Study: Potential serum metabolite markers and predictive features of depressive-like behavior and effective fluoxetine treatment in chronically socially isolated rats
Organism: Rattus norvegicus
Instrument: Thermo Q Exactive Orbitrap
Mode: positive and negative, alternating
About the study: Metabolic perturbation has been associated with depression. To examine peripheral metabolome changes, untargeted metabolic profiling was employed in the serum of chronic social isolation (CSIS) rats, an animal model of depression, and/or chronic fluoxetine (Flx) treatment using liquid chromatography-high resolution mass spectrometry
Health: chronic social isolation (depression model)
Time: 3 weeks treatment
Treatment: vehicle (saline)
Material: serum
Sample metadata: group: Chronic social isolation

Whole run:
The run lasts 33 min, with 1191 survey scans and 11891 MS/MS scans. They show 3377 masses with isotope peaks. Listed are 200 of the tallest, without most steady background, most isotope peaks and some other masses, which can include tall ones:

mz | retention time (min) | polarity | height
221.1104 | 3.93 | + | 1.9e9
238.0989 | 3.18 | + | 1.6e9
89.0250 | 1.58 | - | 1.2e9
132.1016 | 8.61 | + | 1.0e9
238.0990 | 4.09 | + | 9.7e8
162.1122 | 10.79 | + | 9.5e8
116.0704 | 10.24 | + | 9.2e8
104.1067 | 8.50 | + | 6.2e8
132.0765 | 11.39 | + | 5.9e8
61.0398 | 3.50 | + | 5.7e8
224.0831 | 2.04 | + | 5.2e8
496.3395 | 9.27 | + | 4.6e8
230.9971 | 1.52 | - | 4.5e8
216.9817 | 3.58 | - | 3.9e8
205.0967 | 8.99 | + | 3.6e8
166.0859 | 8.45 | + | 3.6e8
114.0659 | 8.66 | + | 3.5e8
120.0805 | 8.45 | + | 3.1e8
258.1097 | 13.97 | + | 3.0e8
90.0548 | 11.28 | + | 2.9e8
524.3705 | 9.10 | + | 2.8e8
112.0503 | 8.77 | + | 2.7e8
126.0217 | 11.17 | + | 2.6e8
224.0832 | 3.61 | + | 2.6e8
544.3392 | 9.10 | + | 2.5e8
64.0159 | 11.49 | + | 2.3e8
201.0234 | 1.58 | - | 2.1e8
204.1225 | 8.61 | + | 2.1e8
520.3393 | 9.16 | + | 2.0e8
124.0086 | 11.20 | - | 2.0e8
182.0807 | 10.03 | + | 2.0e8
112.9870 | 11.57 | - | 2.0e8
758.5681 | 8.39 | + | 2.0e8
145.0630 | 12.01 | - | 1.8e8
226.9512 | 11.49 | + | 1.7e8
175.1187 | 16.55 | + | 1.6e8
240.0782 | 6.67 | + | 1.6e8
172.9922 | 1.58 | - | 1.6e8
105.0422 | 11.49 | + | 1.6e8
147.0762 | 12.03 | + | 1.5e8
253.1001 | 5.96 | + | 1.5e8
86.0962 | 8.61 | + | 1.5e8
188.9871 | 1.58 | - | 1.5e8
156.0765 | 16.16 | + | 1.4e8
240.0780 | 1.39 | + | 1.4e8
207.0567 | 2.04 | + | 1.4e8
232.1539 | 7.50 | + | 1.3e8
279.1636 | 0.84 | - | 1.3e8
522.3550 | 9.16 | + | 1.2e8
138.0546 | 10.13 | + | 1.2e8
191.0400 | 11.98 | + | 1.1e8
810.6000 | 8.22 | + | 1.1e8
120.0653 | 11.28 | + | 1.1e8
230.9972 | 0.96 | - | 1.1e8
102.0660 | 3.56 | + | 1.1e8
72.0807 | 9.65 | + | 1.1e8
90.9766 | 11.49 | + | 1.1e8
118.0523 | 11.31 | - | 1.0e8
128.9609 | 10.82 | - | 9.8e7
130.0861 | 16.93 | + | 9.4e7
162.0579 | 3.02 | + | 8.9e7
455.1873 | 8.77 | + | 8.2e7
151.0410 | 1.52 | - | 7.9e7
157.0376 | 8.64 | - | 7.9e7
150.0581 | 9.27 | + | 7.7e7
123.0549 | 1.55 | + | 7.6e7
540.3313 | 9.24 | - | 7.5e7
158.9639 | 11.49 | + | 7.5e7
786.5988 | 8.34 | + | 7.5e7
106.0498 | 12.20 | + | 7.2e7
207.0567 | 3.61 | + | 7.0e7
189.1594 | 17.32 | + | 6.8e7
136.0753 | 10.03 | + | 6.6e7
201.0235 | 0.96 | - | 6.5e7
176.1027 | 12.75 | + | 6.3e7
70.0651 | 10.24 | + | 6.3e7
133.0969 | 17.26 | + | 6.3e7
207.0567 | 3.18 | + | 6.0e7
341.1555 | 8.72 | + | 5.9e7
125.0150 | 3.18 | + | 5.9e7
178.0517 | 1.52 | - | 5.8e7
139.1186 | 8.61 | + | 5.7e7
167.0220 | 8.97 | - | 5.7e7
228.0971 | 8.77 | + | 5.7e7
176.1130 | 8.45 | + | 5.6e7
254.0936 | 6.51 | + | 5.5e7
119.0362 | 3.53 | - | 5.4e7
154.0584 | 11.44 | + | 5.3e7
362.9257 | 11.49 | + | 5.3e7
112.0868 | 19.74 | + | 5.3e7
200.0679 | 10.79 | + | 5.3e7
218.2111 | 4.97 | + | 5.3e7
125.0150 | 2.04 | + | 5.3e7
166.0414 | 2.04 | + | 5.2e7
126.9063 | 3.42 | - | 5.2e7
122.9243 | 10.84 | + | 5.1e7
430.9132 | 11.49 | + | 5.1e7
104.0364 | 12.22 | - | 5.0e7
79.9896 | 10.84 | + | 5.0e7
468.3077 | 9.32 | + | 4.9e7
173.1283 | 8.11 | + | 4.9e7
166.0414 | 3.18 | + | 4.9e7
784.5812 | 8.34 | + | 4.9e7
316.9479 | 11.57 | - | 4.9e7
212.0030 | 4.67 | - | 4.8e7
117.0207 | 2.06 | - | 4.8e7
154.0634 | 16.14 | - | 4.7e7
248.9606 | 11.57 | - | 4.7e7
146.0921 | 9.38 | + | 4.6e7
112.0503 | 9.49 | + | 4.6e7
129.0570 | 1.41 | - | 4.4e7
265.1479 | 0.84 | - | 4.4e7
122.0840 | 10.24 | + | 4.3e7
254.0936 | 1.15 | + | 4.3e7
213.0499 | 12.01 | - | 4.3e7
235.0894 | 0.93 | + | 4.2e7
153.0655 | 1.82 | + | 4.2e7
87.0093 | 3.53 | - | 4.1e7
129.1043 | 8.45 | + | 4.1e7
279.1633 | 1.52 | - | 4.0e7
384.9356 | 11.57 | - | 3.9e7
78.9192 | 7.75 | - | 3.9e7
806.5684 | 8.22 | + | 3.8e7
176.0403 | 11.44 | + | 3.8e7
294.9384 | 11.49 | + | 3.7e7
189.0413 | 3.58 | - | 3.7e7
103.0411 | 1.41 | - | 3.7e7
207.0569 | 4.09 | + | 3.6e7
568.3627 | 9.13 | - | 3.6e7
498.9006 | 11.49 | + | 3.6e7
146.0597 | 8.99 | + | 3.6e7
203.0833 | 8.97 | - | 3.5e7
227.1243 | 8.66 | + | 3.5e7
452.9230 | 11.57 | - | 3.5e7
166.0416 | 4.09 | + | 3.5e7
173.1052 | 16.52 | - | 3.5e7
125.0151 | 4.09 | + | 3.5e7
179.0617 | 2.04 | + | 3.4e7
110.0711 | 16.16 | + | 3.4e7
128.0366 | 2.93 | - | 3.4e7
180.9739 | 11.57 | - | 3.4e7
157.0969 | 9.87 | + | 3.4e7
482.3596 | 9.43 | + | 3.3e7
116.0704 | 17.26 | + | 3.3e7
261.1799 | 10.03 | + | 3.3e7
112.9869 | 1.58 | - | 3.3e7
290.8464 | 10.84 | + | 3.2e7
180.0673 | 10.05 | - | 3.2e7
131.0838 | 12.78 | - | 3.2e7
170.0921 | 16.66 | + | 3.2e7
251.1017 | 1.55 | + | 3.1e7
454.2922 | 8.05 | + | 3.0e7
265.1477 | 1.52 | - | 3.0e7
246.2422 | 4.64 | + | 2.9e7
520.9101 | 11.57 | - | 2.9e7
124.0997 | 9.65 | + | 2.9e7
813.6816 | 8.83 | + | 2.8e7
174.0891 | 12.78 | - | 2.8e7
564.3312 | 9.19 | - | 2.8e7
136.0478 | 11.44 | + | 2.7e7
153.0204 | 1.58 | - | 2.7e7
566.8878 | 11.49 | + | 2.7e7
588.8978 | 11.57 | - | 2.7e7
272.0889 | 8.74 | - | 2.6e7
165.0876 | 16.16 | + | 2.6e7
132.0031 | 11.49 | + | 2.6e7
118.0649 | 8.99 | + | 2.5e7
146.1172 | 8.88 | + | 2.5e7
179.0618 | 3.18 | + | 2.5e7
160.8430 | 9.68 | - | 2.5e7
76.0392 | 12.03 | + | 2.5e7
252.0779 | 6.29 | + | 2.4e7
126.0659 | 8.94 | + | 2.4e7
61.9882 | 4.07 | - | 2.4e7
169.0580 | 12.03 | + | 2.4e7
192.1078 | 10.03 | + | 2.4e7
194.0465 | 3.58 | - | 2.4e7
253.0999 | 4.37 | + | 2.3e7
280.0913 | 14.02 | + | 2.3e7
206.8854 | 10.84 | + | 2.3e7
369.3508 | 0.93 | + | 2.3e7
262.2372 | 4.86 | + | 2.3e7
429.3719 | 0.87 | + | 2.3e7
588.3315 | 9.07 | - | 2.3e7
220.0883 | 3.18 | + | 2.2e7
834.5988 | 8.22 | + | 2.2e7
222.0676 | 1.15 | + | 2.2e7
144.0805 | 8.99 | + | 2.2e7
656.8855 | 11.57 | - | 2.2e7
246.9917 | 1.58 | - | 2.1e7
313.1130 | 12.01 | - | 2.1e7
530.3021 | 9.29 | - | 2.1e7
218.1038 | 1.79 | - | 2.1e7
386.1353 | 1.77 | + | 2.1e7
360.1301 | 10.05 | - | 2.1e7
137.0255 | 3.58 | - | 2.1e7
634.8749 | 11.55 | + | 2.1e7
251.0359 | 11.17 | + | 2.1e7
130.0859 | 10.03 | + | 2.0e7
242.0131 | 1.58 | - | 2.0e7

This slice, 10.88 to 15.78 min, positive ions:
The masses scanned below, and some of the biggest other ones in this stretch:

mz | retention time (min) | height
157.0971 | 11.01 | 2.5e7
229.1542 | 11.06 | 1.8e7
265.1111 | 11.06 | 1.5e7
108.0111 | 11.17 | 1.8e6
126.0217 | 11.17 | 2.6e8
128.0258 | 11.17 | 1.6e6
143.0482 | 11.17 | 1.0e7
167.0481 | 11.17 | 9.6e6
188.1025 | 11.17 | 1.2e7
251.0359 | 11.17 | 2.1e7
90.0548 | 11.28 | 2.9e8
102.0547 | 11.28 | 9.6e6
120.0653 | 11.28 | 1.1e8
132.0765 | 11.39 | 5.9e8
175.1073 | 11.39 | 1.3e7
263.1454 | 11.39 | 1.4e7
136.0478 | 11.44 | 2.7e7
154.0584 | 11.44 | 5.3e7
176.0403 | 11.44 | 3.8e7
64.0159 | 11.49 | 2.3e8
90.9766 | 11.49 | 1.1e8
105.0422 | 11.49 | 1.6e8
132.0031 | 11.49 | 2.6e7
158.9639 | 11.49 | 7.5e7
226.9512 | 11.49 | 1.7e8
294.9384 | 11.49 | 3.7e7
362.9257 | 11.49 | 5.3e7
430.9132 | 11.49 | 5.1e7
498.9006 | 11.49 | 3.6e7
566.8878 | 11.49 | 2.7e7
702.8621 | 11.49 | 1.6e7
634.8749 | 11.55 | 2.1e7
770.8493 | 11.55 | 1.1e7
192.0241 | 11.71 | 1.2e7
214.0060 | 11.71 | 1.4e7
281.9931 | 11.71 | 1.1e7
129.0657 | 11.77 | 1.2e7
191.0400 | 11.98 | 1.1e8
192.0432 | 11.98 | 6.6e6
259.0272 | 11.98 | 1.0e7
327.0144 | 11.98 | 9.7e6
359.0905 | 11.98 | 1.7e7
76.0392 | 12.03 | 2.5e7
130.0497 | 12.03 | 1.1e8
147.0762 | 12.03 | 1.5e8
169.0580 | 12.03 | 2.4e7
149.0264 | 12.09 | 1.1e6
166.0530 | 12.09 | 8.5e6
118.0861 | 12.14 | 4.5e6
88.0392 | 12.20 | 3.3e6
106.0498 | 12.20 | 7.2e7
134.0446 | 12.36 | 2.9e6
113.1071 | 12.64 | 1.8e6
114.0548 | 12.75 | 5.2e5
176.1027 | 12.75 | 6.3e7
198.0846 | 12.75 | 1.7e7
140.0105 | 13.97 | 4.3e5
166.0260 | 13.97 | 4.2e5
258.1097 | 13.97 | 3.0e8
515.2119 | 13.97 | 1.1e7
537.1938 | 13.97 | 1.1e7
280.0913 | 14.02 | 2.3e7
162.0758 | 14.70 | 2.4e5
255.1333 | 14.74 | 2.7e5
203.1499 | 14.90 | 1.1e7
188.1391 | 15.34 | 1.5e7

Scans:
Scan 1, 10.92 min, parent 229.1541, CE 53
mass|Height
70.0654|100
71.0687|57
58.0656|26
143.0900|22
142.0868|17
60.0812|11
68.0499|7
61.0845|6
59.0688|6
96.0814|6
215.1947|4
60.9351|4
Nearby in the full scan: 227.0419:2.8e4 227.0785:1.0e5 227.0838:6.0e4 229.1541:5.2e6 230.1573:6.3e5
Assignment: [M]+ of C11H21N2O3, probably Tmap, CC(C(=O)N1CCCC1C(=O)[O-])[N+](C)(C)C.
Ranked candidates for C11H20N2O3 [M]+: 0.76 Tmap, CC(C(=O)N1CCCC1C(=O)[O-])[N+](C)(C)C; 0.24 something else
Peaks: m/z 142.0868 C7H12NO2+ (C4H9NO lost); m/z 96.0814 C6H10N+; m/z 70.0654 C4H8N+ pyrrolinium (proline/pyrrolidine immonium); m/z 68.0499 C4H6N+; m/z 60.0812 C3H10N+ protonated trimethylamine; m/z 58.0656 C3H8N+

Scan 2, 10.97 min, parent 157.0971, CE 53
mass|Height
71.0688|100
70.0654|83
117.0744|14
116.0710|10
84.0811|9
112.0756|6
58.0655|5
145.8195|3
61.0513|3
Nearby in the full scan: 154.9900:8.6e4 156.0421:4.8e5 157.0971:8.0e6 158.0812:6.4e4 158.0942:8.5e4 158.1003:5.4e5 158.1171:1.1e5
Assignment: Composition C7H13N2O2+; not identified further. Some main peaks are unassigned, so the spectrum may be mixed.

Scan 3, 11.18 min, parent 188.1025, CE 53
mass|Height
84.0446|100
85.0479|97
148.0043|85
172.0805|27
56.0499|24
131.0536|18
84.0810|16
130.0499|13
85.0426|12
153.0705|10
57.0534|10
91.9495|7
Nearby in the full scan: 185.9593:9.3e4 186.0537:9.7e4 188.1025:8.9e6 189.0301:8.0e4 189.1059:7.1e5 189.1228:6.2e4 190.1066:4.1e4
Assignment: Composition C7H14N3O3+; not identified further. This scan alone may not settle the call. Some main peaks are unassigned, so the spectrum may be mixed.

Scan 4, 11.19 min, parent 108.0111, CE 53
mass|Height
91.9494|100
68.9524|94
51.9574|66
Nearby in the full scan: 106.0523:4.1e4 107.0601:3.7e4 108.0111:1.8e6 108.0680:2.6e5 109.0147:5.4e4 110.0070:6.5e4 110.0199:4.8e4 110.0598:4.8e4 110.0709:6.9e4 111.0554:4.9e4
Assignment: Best ion formula, uncertain: C2H6NO2S+. May be an in-source fragment. Some main peaks are unassigned, so the spectrum may be mixed.

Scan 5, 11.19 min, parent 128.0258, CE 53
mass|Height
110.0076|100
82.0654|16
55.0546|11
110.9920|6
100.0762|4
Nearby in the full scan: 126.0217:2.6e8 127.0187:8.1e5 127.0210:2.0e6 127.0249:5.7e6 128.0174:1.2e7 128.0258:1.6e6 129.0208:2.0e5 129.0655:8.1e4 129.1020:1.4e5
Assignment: No formula scored well. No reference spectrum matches. The spectrum may be mixed.

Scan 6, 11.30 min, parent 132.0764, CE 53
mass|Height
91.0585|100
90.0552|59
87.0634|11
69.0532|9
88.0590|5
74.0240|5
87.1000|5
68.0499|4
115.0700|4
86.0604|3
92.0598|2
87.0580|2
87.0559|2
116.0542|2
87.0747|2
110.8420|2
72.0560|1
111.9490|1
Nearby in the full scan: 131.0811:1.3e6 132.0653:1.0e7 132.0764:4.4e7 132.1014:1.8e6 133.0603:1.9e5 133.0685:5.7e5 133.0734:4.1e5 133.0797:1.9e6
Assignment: Composition C4H10N3O2+; not identified further. Some main peaks are unassigned, so the spectrum may be mixed.

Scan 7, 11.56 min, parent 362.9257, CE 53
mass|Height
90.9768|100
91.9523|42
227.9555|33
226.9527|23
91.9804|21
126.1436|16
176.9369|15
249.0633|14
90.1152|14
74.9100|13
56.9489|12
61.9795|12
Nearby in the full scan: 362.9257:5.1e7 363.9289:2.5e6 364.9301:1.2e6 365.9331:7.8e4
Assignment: Reads as salt cluster ion.

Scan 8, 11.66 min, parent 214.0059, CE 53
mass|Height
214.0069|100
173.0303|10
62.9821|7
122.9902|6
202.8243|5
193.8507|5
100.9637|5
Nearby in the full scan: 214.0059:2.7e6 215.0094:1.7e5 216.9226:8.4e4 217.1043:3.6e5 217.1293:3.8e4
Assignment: Reads as inorganic or metal-containing ion.

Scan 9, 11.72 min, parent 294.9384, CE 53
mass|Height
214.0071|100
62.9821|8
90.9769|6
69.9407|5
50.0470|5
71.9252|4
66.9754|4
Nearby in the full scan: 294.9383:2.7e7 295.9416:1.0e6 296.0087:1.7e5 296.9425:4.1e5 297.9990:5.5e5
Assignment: Reads as salt cluster ion. This scan alone may not settle the call.

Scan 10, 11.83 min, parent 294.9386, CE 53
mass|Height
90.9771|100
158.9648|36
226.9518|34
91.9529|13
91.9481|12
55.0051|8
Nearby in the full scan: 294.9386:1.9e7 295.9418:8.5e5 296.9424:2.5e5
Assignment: Reads as salt cluster ion.

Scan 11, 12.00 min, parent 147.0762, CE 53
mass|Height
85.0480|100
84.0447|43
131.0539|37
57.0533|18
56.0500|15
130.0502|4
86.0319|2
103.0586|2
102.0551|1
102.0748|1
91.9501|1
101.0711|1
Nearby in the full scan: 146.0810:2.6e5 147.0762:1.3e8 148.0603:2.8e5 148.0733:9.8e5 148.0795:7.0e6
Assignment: Composition C5H11N2O3+; not identified further. Some main peaks are unassigned, so the spectrum may be mixed.

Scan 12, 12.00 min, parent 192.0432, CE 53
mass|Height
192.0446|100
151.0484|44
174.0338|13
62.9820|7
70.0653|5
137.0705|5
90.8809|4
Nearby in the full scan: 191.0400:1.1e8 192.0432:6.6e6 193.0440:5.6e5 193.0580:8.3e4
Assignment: Precursor loses H2O to 174.0338. No formula scored well. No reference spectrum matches.

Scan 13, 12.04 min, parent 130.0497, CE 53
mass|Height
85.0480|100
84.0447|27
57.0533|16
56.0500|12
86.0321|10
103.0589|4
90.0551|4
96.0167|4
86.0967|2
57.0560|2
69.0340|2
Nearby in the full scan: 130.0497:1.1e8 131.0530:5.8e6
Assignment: Appears at about the same time as scan 11, and together they fit one molecule, C5H10N2O3, as [M+H]+ there and [M+H-NH3]+ here. So this ion is probably C5H8NO3+.

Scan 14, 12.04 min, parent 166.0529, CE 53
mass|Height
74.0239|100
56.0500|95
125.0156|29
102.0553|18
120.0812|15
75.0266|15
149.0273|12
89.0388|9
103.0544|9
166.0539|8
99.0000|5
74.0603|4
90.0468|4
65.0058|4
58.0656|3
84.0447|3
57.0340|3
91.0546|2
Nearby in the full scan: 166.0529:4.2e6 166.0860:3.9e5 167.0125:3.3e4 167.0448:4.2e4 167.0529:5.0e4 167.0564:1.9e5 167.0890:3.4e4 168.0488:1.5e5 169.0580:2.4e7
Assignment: [M+H]+ of C5H11NO3S. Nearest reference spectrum Methionine sulfoxide, C[S+]([O-])CCC(N)C(=O)O; the fit is partial, so an isomer is as likely.
Peaks: m/z 166.0539 C5H12NO3S+ (precursor); m/z 149.0273 C5H9O3S+ (NH3 lost); m/z 102.0553 C4H8NO2+ (CH4OS lost); m/z 84.0447 C4H6NO+; m/z 74.0603 C3H8NO+ (C2H4O2S lost); m/z 74.0239 C2H4NO2+ (C3H8OS lost); m/z 65.0058 CH5OS+; m/z 58.0656 C3H8N+; m/z 57.0340 C3H5O+; m/z 56.0500 C3H6N+

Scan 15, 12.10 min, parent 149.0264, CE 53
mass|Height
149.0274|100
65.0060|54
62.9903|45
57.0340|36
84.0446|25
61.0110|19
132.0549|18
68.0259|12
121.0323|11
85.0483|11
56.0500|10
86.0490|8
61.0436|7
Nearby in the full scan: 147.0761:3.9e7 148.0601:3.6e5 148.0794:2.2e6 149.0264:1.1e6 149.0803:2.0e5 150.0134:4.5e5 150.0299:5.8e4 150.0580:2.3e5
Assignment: Appears at about the same time as scan 14, and the two masses fit one molecule, C5H11NO3S, as [M+H]+ there and [M+H-NH3]+ here. The ion is then C5H9O3S+.
Peaks: m/z 149.0274 C5H9O3S+ (precursor); m/z 121.0323 C4H9O2S+ (CO lost); m/z 65.0060 CH5OS+ (C4H4O2 lost); m/z 62.9903 CH3OS+ (C4H6O2 lost); m/z 61.0110 C2H5S+ (C3H4O3 lost); m/z 57.0340 C3H5O+ (C2H4O2S lost)

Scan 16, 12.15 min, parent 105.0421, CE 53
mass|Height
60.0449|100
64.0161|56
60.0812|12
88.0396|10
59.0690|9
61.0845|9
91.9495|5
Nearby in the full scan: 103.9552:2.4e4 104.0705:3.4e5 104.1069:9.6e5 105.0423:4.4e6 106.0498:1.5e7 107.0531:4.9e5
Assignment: Composition C4H6N2Na+; not identified further. Another ion of the same compound would help confirm this. Some main peaks are unassigned, so the spectrum may be mixed.

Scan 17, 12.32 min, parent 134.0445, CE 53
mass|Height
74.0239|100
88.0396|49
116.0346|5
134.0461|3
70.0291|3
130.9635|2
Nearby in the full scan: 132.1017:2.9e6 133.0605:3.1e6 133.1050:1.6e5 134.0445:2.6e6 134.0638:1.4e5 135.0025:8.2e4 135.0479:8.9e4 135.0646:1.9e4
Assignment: Aspartic acid, NC(CC(=O)O)C(=O)O; C4H7NO4, [M+H]+. No standard was run.
Ranked candidates for C4H7NO4 [M+H]+: 0.97 Aspartic acid, NC(CC(=O)O)C(=O)O; 0.03 something else
Peaks: m/z 134.0461 C4H8NO4+ (precursor); m/z 116.0346 C4H6NO3+ (H2O lost); m/z 88.0396 C3H6NO2+ (CH2O2 lost); m/z 74.0239 C2H4NO2+ (C2H4O2 lost)

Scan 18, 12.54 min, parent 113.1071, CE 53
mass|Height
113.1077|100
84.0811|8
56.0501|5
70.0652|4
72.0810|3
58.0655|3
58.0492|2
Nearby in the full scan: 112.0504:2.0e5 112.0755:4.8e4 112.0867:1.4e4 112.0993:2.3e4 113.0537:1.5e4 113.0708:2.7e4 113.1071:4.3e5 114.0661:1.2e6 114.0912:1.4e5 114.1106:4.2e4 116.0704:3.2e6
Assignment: Composition C6H13N2+; not identified further.
Peaks: m/z 113.1077 C6H13N2+ (precursor); m/z 84.0811 C5H10N+ (CH3N lost); m/z 72.0810 C4H10N+ (C2H3N lost); m/z 70.0652 C4H8N+ (C2H5N lost); m/z 58.0655 C3H8N+ (C3H5N lost); m/z 56.0501 C3H6N+ (C3H7N lost)

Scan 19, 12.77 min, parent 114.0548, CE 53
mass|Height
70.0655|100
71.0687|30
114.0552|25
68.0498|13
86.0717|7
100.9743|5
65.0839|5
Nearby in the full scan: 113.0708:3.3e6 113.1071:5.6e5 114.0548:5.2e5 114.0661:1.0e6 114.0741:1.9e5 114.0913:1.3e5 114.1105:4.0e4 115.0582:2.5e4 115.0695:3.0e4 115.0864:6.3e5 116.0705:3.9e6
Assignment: Likely formula C5H7NO2 ([M+H]+, ion C5H8NO2+).
Ranked candidates for C5H7NO2 [M+H]+: 0.24 3,4-Dihydro-2H-pyrrole-5-carboxylic acid, O=C(O)C1=NCCC1; 0.05 6-oxa-1-azabicyclo[3.2.0]heptan-7-one, O=C1OC2CCCN12; 0.71 something else
Peaks: m/z 114.0552 C5H8NO2+ (precursor); m/z 70.0655 C4H8N+ (CO2 lost); m/z 68.0498 C4H6N+ (CH2O2 lost)

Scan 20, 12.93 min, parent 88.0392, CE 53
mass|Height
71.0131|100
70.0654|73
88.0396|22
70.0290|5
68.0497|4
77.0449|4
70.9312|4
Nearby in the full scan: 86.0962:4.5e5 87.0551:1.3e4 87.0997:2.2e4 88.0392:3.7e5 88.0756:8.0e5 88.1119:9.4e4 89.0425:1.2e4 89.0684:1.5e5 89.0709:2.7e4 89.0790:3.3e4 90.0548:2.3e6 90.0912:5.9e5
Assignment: Composition C3H6NO2+; not identified further. This scan alone may not settle the call. The spectrum may be mixed.
Peaks: m/z 88.0396 C3H6NO2+ (precursor); m/z 71.0131 C3H3O2+ (NH3 lost); m/z 70.0290 C3H4NO+ (H2O lost)

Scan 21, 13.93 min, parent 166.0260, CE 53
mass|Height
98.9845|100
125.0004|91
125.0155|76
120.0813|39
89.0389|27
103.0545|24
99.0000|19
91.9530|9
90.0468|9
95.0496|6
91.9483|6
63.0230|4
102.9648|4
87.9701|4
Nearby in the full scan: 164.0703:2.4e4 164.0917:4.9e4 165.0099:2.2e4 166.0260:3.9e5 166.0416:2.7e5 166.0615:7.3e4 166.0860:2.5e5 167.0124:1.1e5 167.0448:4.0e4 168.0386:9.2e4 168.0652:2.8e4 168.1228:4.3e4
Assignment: Best ion formula, uncertain: C4H9NO4P+. Another ion of the same compound would help confirm this. The spectrum may be mixed.
Peaks: m/z 125.0004 C2H6O4P+ (C2H3N lost); m/z 98.9845 H4O4P+ (C4H5N lost)

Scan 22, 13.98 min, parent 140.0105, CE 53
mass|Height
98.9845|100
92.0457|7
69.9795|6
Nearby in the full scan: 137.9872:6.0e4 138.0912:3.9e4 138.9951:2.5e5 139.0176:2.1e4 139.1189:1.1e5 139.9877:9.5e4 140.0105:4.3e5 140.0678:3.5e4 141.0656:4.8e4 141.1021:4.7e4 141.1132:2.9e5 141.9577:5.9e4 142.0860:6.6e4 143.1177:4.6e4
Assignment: Composition C2H7NO4P+; not identified further.
Peaks: m/z 98.9845 H4O4P+ (C2H3N lost)

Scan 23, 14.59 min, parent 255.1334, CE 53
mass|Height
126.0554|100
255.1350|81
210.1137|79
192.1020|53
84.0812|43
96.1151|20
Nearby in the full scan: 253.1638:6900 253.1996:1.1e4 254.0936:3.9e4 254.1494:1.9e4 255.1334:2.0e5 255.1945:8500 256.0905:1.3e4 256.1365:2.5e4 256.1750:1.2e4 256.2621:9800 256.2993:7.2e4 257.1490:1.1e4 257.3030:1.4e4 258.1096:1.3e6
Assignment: Composition C12H19N2O4+; not identified further.
Peaks: m/z 255.1350 C12H19N2O4+ (precursor); m/z 210.1137 C11H16NO3+ (CH3NO lost); m/z 192.1020 C11H14NO2+ (CH5NO2 lost); m/z 126.0554 C6H8NO2+; m/z 84.0812 C5H10N+

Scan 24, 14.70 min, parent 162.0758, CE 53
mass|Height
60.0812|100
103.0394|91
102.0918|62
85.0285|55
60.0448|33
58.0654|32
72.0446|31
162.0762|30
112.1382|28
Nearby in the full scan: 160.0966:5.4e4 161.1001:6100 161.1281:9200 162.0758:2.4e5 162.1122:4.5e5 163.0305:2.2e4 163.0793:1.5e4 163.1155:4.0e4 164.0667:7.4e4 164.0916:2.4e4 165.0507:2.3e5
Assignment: Composition C6H12NO4+; not identified further.
Ranked candidates for C6H11NO4 [M+H]+: 0.05 3-aminoadipic acid, NC(CCC(=O)O)CC(=O)O; 0.04 Aminoadipate, NC(CCCC(=O)O)C(=O)O; 0.04 6-amino-4-hydroxy-6-oxohexanoic acid, NC(=O)CC(O)CCC(=O)O; 0.87 something else
Peaks: m/z 162.0762 C6H12NO4+ (precursor); m/z 103.0394 C4H7O3+ (C2H5NO lost); m/z 85.0285 C4H5O2+ (C2H7NO2 lost); m/z 72.0446 C3H6NO+ (C3H6O3 lost); m/z 60.0812 C3H10N+; m/z 60.0448 C2H6NO+; m/z 58.0654 C3H8N+

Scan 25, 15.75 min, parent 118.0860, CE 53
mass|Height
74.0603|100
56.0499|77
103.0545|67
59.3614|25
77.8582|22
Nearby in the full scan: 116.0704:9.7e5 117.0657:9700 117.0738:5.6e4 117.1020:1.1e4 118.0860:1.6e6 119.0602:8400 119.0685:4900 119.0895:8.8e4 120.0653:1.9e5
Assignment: Composition C5H12NO2+; not identified further.
Peaks: m/z 74.0603 C3H8NO+ (C2H4O lost); m/z 56.0499 C3H6N+ (C2H6O2 lost)

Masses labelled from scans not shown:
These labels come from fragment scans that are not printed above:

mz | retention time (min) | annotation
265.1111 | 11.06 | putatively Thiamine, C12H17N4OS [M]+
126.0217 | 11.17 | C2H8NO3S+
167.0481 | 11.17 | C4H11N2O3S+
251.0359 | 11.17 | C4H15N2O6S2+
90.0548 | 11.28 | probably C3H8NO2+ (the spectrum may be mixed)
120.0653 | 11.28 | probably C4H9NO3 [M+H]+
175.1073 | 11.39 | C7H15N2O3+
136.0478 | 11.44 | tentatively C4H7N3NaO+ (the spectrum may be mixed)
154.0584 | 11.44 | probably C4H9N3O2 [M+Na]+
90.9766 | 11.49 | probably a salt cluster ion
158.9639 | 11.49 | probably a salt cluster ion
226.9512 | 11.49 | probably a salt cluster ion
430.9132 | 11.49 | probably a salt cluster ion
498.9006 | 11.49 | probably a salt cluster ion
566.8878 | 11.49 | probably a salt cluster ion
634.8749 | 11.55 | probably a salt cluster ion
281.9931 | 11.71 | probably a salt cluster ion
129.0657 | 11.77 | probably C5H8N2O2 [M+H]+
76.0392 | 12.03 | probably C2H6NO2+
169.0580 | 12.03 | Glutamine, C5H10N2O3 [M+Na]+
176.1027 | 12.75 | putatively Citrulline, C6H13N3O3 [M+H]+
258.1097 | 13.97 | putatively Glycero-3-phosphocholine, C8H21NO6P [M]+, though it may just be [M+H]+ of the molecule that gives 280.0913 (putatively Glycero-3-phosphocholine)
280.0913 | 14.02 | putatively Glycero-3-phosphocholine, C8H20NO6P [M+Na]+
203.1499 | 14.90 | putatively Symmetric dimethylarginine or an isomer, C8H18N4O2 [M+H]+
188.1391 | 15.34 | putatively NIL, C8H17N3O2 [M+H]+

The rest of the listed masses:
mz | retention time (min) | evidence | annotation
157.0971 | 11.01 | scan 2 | probably C7H13N2O2+ (the spectrum may be mixed)
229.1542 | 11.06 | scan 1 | likely Tmap, C11H21N2O3 [M]+
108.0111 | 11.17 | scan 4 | tentatively C2H6NO2S+ (the spectrum may be mixed)
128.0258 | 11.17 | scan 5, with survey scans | probably an isotope peak of 126.0217
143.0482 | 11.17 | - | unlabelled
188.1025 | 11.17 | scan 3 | probably C7H14N3O3+ (the spectrum may be mixed)
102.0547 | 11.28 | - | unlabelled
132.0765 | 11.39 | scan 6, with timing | probably [M+H]+ of the molecule that gives 154.0584 (C4H9N3O2)
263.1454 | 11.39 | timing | probably [2M+H]+ of the molecule that gives 154.0584 (C4H9N3O2)
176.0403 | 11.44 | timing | probably [M+2Na-H]+ of the molecule that gives 154.0584 (C4H9N3O2)
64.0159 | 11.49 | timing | probably an in-source fragment of the molecule that gives 105.0422 (C4H6N2Na+)
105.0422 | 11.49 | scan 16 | probably C4H6N2Na+ (the spectrum may be mixed)
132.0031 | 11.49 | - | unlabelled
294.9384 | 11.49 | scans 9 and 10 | probably a salt cluster ion
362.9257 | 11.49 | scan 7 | probably a salt cluster ion
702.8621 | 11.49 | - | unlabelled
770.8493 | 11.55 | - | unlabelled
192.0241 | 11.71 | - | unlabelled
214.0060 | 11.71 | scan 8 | probably an inorganic or metal-containing ion
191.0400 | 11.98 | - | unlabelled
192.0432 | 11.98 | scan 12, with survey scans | probably an isotope peak of 191.0400
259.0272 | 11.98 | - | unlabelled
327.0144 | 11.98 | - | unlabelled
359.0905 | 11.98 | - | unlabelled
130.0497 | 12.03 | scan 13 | probably C5H8NO3+ (the spectrum may be mixed)
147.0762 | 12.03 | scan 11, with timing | probably [M+H]+ of the molecule that gives 169.0580 (Glutamine)
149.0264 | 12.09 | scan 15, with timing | probably [M+H-NH3]+ of the molecule that gives 166.0530 (tentatively Methionine sulfoxide or an isomer)
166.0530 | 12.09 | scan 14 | tentatively Methionine sulfoxide or an isomer, C5H11NO3S [M+H]+
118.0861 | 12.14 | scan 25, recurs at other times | C5H12NO2+ (perhaps background, or a peak's tail)
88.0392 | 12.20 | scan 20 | probably C3H6NO2+ (the spectrum may be mixed)
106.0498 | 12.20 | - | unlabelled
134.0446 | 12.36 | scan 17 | Aspartic acid, C4H7NO4 [M+H]+
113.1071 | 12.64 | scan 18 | C6H13N2+
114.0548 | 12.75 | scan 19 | probably C5H7NO2 [M+H]+
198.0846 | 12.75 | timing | probably [M+Na]+ of the molecule that gives 176.1027 (putatively Citrulline)
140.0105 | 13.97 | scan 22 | C2H7NO4P+
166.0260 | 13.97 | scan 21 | tentatively C4H9NO4P+ (the spectrum may be mixed)
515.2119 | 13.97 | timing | probably [2M+H]+ of the molecule that gives 280.0913 (putatively Glycero-3-phosphocholine)
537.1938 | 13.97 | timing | probably [2M+Na]+ of the molecule that gives 280.0913 (putatively Glycero-3-phosphocholine)
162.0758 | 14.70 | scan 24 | C6H12NO4+
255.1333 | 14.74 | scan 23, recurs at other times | C12H19N2O4+ (perhaps background, or a peak's tail)

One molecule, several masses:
- At 11.44 min, 4 masses probably come from one molecule, C4H9N3O2: 154.0584 [M+Na]+, 132.0765 [M+H]+, 176.0403 [M+2Na-H]+ and 263.1454 [2M+H]+.
- At 12.03 min, 2 masses probably come from one molecule, Glutamine (C5H10N2O3): 169.0580 [M+Na]+ and 147.0762 [M+H]+.
- At 12.09 min, 2 masses probably come from one molecule, tentatively Methionine sulfoxide or an isomer (C5H11NO3S): 166.0530 [M+H]+ and 149.0264 [M+H-NH3]+.
- At 12.75 min, 2 masses probably come from one molecule, putatively Citrulline (C6H13N3O3): 176.1027 [M+H]+ and 198.0846 [M+Na]+.
- At 14.02 min, 3 masses probably come from one molecule, putatively Glycero-3-phosphocholine (C8H20NO6P): 280.0913 [M+Na]+, 515.2119 [2M+H]+ and 537.1938 [2M+Na]+.